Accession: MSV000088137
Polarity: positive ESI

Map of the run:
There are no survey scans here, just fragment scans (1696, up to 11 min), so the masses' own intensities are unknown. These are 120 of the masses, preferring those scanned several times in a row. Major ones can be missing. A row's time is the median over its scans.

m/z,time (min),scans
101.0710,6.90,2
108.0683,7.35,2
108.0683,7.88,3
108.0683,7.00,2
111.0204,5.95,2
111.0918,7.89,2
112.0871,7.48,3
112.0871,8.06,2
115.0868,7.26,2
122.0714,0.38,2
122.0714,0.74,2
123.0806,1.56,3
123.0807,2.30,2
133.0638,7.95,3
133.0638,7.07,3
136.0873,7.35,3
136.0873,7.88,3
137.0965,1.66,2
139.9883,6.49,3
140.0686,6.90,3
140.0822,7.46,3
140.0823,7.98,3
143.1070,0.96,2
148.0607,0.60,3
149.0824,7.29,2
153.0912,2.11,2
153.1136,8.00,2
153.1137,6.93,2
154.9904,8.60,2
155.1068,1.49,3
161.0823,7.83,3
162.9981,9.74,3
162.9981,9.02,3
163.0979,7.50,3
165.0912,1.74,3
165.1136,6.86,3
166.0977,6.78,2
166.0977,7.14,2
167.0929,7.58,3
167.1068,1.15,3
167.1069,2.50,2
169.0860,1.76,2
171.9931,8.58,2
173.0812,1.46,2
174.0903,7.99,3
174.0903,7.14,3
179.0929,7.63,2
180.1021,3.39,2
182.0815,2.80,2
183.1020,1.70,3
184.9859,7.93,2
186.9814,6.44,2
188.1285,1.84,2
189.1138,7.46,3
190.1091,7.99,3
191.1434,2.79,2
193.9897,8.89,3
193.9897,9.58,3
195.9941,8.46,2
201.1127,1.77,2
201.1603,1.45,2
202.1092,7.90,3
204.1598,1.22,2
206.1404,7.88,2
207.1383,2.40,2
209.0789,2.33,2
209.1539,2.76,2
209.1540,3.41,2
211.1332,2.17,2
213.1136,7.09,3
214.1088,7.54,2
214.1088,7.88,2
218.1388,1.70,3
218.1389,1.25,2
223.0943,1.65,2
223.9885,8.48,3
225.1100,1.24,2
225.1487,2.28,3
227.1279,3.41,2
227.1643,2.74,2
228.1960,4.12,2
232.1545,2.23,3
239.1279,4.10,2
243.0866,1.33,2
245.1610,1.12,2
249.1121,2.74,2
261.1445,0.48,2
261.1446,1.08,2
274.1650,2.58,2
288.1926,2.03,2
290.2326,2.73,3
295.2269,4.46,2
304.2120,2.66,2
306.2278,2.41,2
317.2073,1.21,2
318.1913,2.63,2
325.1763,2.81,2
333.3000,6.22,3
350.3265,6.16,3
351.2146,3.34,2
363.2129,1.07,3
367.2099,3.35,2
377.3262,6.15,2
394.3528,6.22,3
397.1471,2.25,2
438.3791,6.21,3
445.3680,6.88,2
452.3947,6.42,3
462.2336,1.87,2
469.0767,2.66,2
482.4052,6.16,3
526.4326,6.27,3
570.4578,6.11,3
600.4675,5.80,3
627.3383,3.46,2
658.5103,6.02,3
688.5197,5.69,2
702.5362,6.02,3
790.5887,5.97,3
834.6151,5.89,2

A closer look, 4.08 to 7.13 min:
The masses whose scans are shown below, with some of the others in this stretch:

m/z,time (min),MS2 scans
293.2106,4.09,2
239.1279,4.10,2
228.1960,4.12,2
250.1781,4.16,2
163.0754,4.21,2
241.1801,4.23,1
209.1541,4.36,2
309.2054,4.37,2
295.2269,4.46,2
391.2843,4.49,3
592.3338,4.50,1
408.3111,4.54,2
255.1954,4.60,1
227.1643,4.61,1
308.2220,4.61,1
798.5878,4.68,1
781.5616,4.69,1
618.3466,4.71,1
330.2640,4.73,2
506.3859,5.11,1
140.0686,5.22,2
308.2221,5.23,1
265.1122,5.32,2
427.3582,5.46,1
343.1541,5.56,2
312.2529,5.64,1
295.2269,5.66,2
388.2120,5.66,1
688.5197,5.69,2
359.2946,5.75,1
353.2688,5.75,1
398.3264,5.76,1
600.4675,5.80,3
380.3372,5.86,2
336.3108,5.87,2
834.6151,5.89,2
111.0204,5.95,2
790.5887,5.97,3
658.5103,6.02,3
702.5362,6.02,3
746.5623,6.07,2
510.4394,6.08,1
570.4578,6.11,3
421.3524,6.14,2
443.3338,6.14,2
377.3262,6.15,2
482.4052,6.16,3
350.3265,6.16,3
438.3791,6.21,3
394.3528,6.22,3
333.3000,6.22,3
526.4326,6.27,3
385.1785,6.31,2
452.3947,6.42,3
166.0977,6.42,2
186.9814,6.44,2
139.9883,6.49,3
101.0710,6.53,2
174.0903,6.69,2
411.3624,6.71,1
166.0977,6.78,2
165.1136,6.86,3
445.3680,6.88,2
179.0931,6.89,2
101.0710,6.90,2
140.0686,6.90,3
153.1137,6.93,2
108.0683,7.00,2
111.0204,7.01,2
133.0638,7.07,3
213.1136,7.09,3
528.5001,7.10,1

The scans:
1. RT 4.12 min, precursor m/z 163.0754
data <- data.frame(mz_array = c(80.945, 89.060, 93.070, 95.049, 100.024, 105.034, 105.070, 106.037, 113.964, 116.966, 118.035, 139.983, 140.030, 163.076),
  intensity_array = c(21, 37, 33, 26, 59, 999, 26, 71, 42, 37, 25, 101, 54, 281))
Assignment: The ion is C10H11O2+.
Annotated peaks: 163.076 C10H11O2+ (precursor); 105.034 C7H5O+ (C3H6O lost)
Chance of each structure: 0.05 3-hydroxypropyl benzoate, O=C(OCCCO)c1ccccc1 as [M+H-H2O]+; 0.05 Benzoylacetone, CC(=O)CC(=O)c1ccccc1 as [M+H]+; 0.04 Allyl benzoate, C=CCOC(=O)c1ccccc1 as [M+H]+; 0.86 other

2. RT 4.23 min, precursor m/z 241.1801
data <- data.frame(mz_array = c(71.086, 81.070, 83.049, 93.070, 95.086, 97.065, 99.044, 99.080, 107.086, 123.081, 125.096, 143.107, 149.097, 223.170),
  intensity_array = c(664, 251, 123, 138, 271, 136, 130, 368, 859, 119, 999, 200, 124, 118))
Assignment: C14H25O3+; most likely C14H24O3 as [M+H]+. No structure assigned.
Annotated peaks: 223.170 C14H23O2+ (H2O lost); 143.107 C8H15O2+ (C6H10O lost); 125.096 C8H13O+ (C6H12O2 lost); 123.081 C8H11O+ (C6H14O2 lost); 107.086 C8H11+ (C6H14O3 lost); 99.080 C6H11O+ (C8H14O2 lost); 99.044 C5H7O2+ (C9H18O lost); 97.065 C6H9O+ (C8H16O2 lost); 95.086 C7H11+ (C7H14O3 lost); 93.070 C7H9+ (C7H16O3 lost); 83.049 C5H7O+ (C9H18O2 lost); 81.070 C6H9+ (C8H16O3 lost); 71.086 C5H11+ (C9H14O3 lost)

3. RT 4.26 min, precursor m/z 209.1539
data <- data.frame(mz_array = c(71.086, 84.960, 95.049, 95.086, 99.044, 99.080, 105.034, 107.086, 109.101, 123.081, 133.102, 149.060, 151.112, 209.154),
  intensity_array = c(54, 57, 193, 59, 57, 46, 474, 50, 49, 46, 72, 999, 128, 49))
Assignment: Ion formula probably C13H21O2+. Much of the strong signal is not assigned to this ion.

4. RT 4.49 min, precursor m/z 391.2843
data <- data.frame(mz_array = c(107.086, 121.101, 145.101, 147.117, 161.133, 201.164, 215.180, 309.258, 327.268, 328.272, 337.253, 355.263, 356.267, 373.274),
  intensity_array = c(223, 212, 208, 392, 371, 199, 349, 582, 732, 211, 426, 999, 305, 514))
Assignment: [M+H]+ of 12-Ketolithocholic acid (C24H38O4); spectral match. CC(CCC(=O)O)C1CCC2C3CCC4CC(O)CCC4(C)C3CC(=O)C12C. Class: Lipids and lipid-like molecules > Steroids and steroid derivatives.
Annotated peaks: 373.274 C24H37O3+ (H2O lost); 355.263 C24H35O2+ (2 H2O lost); 337.253 C24H33O+ (3 H2O lost); 327.268 C23H35O+ (CH2O2 + H2O lost); 309.258 C23H33+; 215.180 C16H23+ (C8H16O4 lost); 201.164 C15H21+ (C9H18O4 lost); 161.133 C12H17+; 147.117 C11H15+; 145.101 C11H13+; 121.101 C9H13+; 107.086 C8H11+

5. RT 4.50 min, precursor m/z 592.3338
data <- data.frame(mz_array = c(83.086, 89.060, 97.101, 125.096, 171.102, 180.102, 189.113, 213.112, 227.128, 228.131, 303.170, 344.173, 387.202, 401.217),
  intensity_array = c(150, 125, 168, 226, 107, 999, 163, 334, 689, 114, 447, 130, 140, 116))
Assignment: The ion is C28H50NO12+.
Annotated peaks: 401.217 C20H33O8+ (C8H17NO4 lost); 387.202 C19H31O8+; 227.128 C12H19O4+; 213.112 C11H17O4+; 189.113 C9H17O4+; 180.102 C10H14NO2+; 171.102 C9H15O3+; 125.096 C8H13O+; 97.101 C7H13+; 89.060 C4H9O2+; 83.086 C6H11+

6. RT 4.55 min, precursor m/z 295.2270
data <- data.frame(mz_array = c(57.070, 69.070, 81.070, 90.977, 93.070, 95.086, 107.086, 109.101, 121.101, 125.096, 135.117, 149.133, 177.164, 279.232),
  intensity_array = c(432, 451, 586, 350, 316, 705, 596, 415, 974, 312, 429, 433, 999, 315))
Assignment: C18H31O3+; most likely C18H30O3 as [M+H]+. No structure assigned.
Annotated peaks: 177.164 C13H21+ (C5H10O3 lost); 149.133 C11H17+ (C7H14O3 lost); 135.117 C10H15+ (C8H16O3 lost); 125.096 C8H13O+ (C10H18O2 lost); 121.101 C9H13+ (C9H18O3 lost); 109.101 C8H13+ (C10H18O3 lost); 107.086 C8H11+ (C10H20O3 lost); 95.086 C7H11+; 93.070 C7H9+; 81.070 C6H9+; 69.070 C5H9+; 57.070 C4H9+

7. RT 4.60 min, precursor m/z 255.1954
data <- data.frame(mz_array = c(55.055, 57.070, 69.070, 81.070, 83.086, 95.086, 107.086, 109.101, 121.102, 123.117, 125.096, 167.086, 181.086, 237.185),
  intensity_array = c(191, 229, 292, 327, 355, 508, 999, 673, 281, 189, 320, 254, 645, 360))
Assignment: C15H27O3+; most likely C15H26O3 as [M+H]+. No structure assigned.
Annotated peaks: 237.185 C15H25O2+ (H2O lost); 125.096 C8H13O+ (C7H14O2 lost); 123.117 C9H15+ (C6H12O3 lost); 121.102 C9H13+ (C6H14O3 lost); 109.101 C8H13+ (C7H14O3 lost); 107.086 C8H11+ (C7H16O3 lost); 95.086 C7H11+ (C8H16O3 lost); 83.086 C6H11+ (C9H16O3 lost); 81.070 C6H9+ (C9H18O3 lost); 69.070 C5H9+ (C10H18O3 lost); 57.070 C4H9+ (C11H18O3 lost); 55.055 C4H7+

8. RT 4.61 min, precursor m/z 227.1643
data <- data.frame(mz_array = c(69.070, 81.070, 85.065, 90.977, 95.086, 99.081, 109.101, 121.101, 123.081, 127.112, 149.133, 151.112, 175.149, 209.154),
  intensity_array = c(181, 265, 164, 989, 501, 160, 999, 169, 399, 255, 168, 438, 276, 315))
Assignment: The ion is C13H23O3+.
Annotated peaks: 209.154 C13H21O2+ (H2O lost); 151.112 C10H15O+ (C3H8O2 lost); 149.133 C11H17+ (C2H6O3 lost); 127.112 C8H15O+ (C5H8O2 lost); 123.081 C8H11O+ (C5H12O2 lost); 121.101 C9H13+ (C4H10O3 lost); 109.101 C8H13+ (C5H10O3 lost); 99.081 C6H11O+ (C7H12O2 lost); 95.086 C7H11+ (C6H12O3 lost); 85.065 C5H9O+ (C8H14O2 lost); 81.070 C6H9+ (C7H14O3 lost); 69.070 C5H9+ (C8H14O3 lost)

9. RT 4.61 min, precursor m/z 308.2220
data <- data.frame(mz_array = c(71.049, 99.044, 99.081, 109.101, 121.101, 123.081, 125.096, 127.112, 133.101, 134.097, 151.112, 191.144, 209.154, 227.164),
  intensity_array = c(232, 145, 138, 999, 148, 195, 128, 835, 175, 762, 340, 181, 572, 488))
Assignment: The ion is C18H30NO3+.
Annotated peaks: 227.164 C13H23O3+ (C5H7N lost); 209.154 C13H21O2+ (C5H9NO lost); 191.144 C13H19O+ (C5H11NO2 lost); 151.112 C10H15O+ (C8H15NO2 lost); 134.097 C9H12N+ (C9H18O3 lost); 133.101 C10H13+ (C8H17NO3 lost); 127.112 C8H15O+ (C10H15NO2 lost); 125.096 C8H13O+ (C10H17NO2 lost); 123.081 C8H11O+ (C10H19NO2 lost); 121.101 C9H13+ (C9H17NO3 lost); 109.101 C8H13+ (C10H17NO3 lost); 99.081 C6H11O+; 99.044 C5H7O2+; 71.049 C4H7O+

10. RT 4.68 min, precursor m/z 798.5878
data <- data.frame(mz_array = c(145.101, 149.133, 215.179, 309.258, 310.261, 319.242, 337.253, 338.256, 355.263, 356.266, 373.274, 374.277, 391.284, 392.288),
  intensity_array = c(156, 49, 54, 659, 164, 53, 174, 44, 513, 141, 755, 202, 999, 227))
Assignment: [2M+NH4]+ of C24H38O4; probably 12-Ketolithocholic acid, CC(CCC(=O)O)C1CCC2C3CCC4CC(O)CCC4(C)C3CC(=O)C12C or a near isomer. Class: Steroids and steroid derivatives. This ion alone may not settle the call.
Annotated peaks: 391.284 C24H39O4+; 373.274 C24H37O3+; 355.263 C24H35O2+; 337.253 C24H33O+; 319.242 C24H31+; 309.258 C23H33+; 215.179 C16H23+; 149.133 C11H17+; 145.101 C11H13+

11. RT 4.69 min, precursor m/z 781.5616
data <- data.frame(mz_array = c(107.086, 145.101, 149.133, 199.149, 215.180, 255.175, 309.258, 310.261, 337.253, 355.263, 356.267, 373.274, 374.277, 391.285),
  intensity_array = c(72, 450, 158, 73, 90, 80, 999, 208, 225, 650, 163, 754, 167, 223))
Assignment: Elutes with scan 10, and the two masses fit one molecule, C24H38O4, as [2M+NH4]+ there and [2M+H]+ here. The ion is then C48H77O8+.
Annotated peaks: 391.285 C24H39O4+; 373.274 C24H37O3+; 355.263 C24H35O2+; 337.253 C24H33O+; 309.258 C23H33+; 255.175 C18H23O+; 215.180 C16H23+; 199.149 C15H19+; 149.133 C11H17+; 145.101 C11H13+; 107.086 C8H11+

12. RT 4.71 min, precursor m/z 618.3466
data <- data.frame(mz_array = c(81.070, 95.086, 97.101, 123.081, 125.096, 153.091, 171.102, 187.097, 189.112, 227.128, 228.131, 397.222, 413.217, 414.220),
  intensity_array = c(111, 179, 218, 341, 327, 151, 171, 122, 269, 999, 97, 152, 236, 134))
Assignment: Candidate ion formulas, none certain: C30H52NO12+ 0.10. Fragments with one fitting formula: 171.102 C9H15O3+, 125.096 C8H13O+, 123.081 C8H11O+, 97.101 C7H13+, 95.086 C7H11+, 81.070 C6H9+.

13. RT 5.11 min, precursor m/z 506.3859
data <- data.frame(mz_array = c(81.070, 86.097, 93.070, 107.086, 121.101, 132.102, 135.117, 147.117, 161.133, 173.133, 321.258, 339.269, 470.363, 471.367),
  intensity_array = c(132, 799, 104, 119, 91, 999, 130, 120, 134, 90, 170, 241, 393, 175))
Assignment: Level 3: C30H51NO5 | [M+H]+ | Ile-CDCA or isomer | CCC(C)C(NC(=O)CCC(C)C1CCC2C3C(O)CC4CC(O)CCC4(C)C3CCC12C)C(=O)O Could also be Leucine conjugated chenodeoxycholic acid (CC(C)CC(NC(=O)CCC(C)C1CCC2C3C(O)CC4CC(O)CCC4(C)C3CCC12C)C(=O)O).
Annotated peaks: 470.363 C30H48NO3+ (2 H2O lost); 173.133 C13H17+; 161.133 C12H17+; 147.117 C11H15+; 135.117 C10H15+; 132.102 C6H14NO2+; 121.101 C9H13+; 107.086 C8H11+; 93.070 C7H9+; 86.097 C5H12N+; 81.070 C6H9+

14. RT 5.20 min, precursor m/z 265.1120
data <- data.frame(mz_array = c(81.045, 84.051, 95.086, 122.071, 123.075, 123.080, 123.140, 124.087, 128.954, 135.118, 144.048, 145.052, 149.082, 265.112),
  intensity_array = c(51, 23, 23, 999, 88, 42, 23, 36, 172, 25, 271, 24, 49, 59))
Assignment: The ion is C12H17N4OS+. Class: Diazines.
Annotated peaks: 265.112 C12H17N4OS+ (precursor); 149.082 C7H9N4+ (C5H8OS lost); 144.048 C6H10NOS+ (C6H7N3 lost); 123.080 C8H11O+ (C4H6N4S lost); 122.071 C6H8N3+ (C6H9NOS lost); 81.045 C4H5N2+ (C8H12N2OS lost)

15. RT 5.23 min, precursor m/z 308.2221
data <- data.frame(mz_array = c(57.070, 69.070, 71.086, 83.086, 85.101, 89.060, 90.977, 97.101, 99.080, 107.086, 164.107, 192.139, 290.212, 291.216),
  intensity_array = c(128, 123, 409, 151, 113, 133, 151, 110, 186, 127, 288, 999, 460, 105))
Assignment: The ion is C18H30NO3+.
Annotated peaks: 290.212 C18H28NO2+ (H2O lost); 192.139 C12H18NO+ (C6H12O2 lost); 164.107 C10H14NO+ (C8H16O2 lost); 107.086 C8H11+; 99.080 C6H11O+; 97.101 C7H13+; 85.101 C6H13+; 83.086 C6H11+; 71.086 C5H11+; 69.070 C5H9+; 57.070 C4H9+

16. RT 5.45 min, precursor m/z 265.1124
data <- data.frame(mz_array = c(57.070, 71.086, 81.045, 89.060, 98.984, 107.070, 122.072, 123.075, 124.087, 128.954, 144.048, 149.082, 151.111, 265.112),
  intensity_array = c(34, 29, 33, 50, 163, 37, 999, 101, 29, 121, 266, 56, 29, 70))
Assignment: The ion is C12H17N4OS+. Class: Diazines.
Annotated peaks: 265.112 C12H17N4OS+ (precursor); 149.082 C7H9N4+ (C5H8OS lost); 144.048 C6H10NOS+ (C6H7N3 lost); 122.072 C6H8N3+ (C6H9NOS lost)

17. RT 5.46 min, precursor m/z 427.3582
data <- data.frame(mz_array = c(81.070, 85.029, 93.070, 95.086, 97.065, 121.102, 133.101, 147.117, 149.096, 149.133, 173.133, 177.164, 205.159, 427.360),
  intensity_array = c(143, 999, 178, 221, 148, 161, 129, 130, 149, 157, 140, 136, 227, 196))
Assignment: The ion is C29H47O2+. This scan alone may not settle the call.
Annotated peaks: 427.360 C29H47O2+ (precursor); 205.159 C14H21O+; 177.164 C13H21+; 173.133 C13H17+; 149.133 C11H17+; 149.096 C10H13O+; 147.117 C11H15+; 133.101 C10H13+; 121.102 C9H13+; 97.065 C6H9O+; 95.086 C7H11+; 93.070 C7H9+; 85.029 C4H5O2+; 81.070 C6H9+
Chance of each structure for C29H46O2 [M+H]+: 0.23 Cholesta-3,5-dien-3-ol acetate, CC(=O)OC1=CC2=CCC3C(CCC4(C)C(C(C)CCCC(C)C)CCC34)C2(C)CC1; 0.77 other

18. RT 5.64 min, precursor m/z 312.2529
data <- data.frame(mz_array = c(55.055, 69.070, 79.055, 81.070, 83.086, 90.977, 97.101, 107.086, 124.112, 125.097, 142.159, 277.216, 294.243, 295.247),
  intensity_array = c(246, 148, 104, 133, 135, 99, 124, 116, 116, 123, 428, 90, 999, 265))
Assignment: The ion is C18H34NO3+.
Annotated peaks: 294.243 C18H32NO2+ (H2O lost); 277.216 C18H29O2+ (H2O + NH3 lost); 142.159 C9H20N+ (C9H14O3 lost); 125.097 C8H13O+ (C10H21NO2 lost); 124.112 C8H14N+ (C10H20O3 lost); 107.086 C8H11+; 97.101 C7H13+; 83.086 C6H11+; 81.070 C6H9+; 79.055 C6H7+; 69.070 C5H9+; 55.055 C4H7+

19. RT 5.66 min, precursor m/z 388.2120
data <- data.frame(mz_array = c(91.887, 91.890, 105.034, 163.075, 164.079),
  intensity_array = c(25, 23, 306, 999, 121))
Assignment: C22H30NO5+; most likely C22H26O5 as [M+NH4]+. No structure assigned.
Annotated peaks: 163.075 C10H11O2+; 105.034 C7H5O+

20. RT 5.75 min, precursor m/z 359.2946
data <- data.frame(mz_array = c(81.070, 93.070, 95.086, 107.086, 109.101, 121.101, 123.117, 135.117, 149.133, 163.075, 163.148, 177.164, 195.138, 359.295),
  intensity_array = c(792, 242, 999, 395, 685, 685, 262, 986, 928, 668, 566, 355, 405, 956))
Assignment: The ion is C24H39O2+. Class: Steroids and steroid derivatives.
Annotated peaks: 359.295 C24H39O2+ (precursor); 195.138 C12H19O2+ (C12H20 lost); 177.164 C13H21+ (C11H18O2 lost); 163.148 C12H19+ (C12H20O2 lost); 163.075 C10H11O2+ (C14H28 lost); 149.133 C11H17+; 135.117 C10H15+; 123.117 C9H15+; 121.101 C9H13+; 109.101 C8H13+; 107.086 C8H11+; 95.086 C7H11+; 93.070 C7H9+; 81.070 C6H9+

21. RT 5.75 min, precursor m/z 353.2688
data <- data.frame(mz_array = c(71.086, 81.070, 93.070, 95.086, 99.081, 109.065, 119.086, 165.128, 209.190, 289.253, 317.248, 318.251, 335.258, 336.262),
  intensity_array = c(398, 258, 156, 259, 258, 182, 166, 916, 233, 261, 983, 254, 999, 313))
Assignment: Level 3: related to FA 18:2;O, with +C3H4O (+56.0262 Da). That gives C21H36O4 ([M+H]+). The formula is firmer than the structure.
Annotated peaks: 335.258 C21H35O3+ (H2O lost); 317.248 C21H33O2+ (2 H2O lost); 289.253 C20H33O+ (CH2O2 + H2O lost); 165.128 C11H17O+ (C10H20O3 lost); 119.086 C9H11+; 99.081 C6H11O+; 95.086 C7H11+; 93.070 C7H9+; 81.070 C6H9+; 71.086 C5H11+

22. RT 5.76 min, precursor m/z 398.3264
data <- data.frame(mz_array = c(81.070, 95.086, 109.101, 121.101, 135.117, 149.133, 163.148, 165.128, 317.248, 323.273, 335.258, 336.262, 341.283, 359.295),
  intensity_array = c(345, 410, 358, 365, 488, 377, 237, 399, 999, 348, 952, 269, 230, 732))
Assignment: C23H44NO4+; most likely C23H40O4 as [M+NH4]+. No structure assigned.
Annotated peaks: 335.258 C21H35O3+; 317.248 C21H33O2+; 165.128 C11H17O+; 163.148 C12H19+; 149.133 C11H17+; 135.117 C10H15+; 121.101 C9H13+; 109.101 C8H13+; 95.086 C7H11+; 81.070 C6H9+

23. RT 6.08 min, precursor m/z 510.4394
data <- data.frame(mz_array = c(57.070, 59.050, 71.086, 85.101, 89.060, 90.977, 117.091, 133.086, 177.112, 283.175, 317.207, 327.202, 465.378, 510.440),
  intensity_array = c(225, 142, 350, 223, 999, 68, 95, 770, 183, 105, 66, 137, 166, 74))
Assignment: [M+NH4]+ of C27H56O7; a weak lead is CCCCCCCCCCCCCCCOCCOCCOCCOCCOCCOCCO or something close to it.
Annotated peaks: 510.440 C27H60NO7+ (precursor); 465.378 C25H53O7+ (C2H7N lost); 283.175 C12H27O7+; 117.091 C6H13O2+; 85.101 C6H13+; 71.086 C5H11+; 59.050 C3H7O+; 57.070 C4H9+

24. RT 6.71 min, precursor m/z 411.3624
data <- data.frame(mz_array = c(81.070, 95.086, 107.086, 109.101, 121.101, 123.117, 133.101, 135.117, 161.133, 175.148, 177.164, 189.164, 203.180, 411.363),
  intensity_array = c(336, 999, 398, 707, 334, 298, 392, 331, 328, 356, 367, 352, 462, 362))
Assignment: Level 3: related to the [M+H-H2O]+ ion of Ursolic acid, CC1CCC2(C(=O)O)CCC3(C)C(=CCC4C5(C)CCC(O)C(C)(C)C5CCC43C)C2C1C, with -CO (-27.9949 Da). Ion formula C29H47O+. The link is tentative.
Annotated peaks: 411.363 C29H47O+ (precursor); 203.180 C15H23+; 189.164 C14H21+; 177.164 C13H21+; 175.148 C13H19+; 161.133 C12H17+; 135.117 C10H15+; 133.101 C10H13+; 123.117 C9H15+; 121.101 C9H13+; 109.101 C8H13+; 107.086 C8H11+; 95.086 C7H11+; 81.070 C6H9+

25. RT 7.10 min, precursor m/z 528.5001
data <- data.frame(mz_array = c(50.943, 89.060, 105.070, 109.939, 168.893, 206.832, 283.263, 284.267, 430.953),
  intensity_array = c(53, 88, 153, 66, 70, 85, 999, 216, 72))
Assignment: Candidate ion formulas, none certain: C32H66NO4+ 0.50. Under C32H66NO4+: assigned product ions: 283.263 C18H35O2+, 105.070 C8H9+.

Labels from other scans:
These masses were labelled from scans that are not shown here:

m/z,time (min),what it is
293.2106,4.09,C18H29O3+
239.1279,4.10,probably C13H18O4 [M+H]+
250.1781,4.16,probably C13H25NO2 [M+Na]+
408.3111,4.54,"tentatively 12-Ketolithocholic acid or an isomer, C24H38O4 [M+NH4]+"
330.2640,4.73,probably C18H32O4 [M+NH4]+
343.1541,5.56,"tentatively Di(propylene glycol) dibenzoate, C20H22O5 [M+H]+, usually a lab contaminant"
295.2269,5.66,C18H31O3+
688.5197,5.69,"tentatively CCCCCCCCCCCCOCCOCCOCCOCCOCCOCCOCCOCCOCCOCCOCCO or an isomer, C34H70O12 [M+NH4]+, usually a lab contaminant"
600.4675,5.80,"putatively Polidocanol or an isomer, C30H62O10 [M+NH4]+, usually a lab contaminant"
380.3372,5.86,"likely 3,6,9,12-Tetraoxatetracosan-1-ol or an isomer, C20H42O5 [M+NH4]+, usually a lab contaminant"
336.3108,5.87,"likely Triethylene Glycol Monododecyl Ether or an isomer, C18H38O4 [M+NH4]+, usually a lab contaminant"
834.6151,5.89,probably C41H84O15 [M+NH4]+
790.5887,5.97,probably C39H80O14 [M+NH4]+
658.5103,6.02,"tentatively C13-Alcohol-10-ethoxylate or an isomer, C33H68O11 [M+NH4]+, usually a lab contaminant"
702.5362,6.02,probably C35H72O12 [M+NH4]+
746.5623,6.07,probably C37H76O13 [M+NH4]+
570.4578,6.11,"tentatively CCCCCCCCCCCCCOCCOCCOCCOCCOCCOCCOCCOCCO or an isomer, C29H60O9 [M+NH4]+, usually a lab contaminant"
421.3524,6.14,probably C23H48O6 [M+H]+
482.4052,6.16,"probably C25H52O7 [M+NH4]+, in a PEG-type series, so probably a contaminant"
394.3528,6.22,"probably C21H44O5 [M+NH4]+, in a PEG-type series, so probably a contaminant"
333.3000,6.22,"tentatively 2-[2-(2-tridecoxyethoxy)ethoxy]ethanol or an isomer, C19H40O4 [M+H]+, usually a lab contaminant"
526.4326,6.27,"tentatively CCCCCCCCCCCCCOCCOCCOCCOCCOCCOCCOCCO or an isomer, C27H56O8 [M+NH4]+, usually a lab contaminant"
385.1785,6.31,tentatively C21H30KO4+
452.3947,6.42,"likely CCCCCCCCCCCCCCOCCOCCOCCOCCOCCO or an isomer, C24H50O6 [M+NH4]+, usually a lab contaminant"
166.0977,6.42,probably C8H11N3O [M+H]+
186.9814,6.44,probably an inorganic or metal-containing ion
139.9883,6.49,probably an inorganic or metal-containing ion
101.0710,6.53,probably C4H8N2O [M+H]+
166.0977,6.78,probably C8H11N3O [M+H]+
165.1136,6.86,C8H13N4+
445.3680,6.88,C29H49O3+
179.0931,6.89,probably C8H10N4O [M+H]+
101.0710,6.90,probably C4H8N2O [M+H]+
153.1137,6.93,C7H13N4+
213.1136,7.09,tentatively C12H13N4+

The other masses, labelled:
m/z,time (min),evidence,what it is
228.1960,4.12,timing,probably [M+H]+ of the molecule that gives 250.1781 (C13H25NO2)
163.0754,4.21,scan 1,C10H11O2+
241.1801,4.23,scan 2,probably C14H24O3 [M+H]+
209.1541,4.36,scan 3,tentatively C13H21O2+ (the spectrum may be mixed)
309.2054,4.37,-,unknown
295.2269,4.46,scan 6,probably C18H30O3 [M+H]+
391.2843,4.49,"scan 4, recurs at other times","putatively 12-Ketolithocholic acid, C24H38O4 [M+H]+ (perhaps background, or a peak's tail)"
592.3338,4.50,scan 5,C28H50NO12+
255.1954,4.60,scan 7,probably C15H26O3 [M+H]+
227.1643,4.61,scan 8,C13H23O3+
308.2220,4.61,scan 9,C18H30NO3+
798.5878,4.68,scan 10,"likely 12-Ketolithocholic acid or an isomer, C24H38O4 [2M+NH4]+"
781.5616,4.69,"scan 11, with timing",probably [2M+H]+ of the molecule that gives 798.5878 (likely 12-Ketolithocholic acid or an isomer)
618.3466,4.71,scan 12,unknown
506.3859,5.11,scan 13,"tentatively Ile-CDCA or an isomer, C30H51NO5 [M+H]+"
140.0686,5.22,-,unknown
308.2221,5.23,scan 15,C18H30NO3+
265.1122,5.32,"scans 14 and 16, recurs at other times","C12H17N4OS+ (perhaps background, or a peak's tail)"
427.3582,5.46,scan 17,probably C29H47O2+
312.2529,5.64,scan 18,C18H34NO3+
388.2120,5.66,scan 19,probably C22H26O5 [M+NH4]+
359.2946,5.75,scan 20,C24H39O2+
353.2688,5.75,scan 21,probably C21H36O4 [M+H]+
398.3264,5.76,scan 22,probably C23H40O4 [M+NH4]+
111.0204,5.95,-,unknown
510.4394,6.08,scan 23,"tentatively CCCCCCCCCCCCCCCOCCOCCOCCOCCOCCOCCO or an isomer, C27H56O7 [M+NH4]+, usually a lab contaminant"
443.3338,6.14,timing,probably [M+Na]+ of the molecule that gives 421.3524 (C23H48O6)
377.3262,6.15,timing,"probably [M+H]+ of the molecule that gives 394.3528 (C21H44O5), in a PEG-type series, so probably a contaminant"
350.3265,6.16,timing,"probably [M+NH4]+ of the molecule that gives 333.3000 (tentatively 2-[2-(2-tridecoxyethoxy)ethoxy]ethanol or an isomer), usually a lab contaminant"
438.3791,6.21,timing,probably [M+NH4]+ of the molecule that gives 421.3524 (C23H48O6)
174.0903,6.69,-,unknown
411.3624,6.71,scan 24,C29H47O+
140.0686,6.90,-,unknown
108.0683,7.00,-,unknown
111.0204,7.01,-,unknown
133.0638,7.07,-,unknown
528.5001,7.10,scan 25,unknown

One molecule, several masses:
- At 4.16 min, 2 masses probably come from one molecule, C13H25NO2: 250.1781 [M+Na]+ and 228.1960 [M+H]+.
- At 4.68 min, 2 masses probably come from one molecule, likely 12-Ketolithocholic acid or an isomer (C24H38O4): 798.5878 [2M+NH4]+ and 781.5616 [2M+H]+.
- At 6.14 min, 3 masses probably come from one molecule, C23H48O6: 421.3524 [M+H]+, 443.3338 [M+Na]+ and 438.3791 [M+NH4]+.
- At 6.22 min, 2 masses probably come from one molecule, C21H44O5, in a PEG-type series, so probably a contaminant: 394.3528 [M+NH4]+ and 377.3262 [M+H]+.
- At 6.22 min, 2 masses probably come from one molecule, tentatively 2-[2-(2-tridecoxyethoxy)ethoxy]ethanol or an isomer (C19H40O4), usually a lab contaminant: 333.3000 [M+H]+ and 350.3265 [M+NH4]+.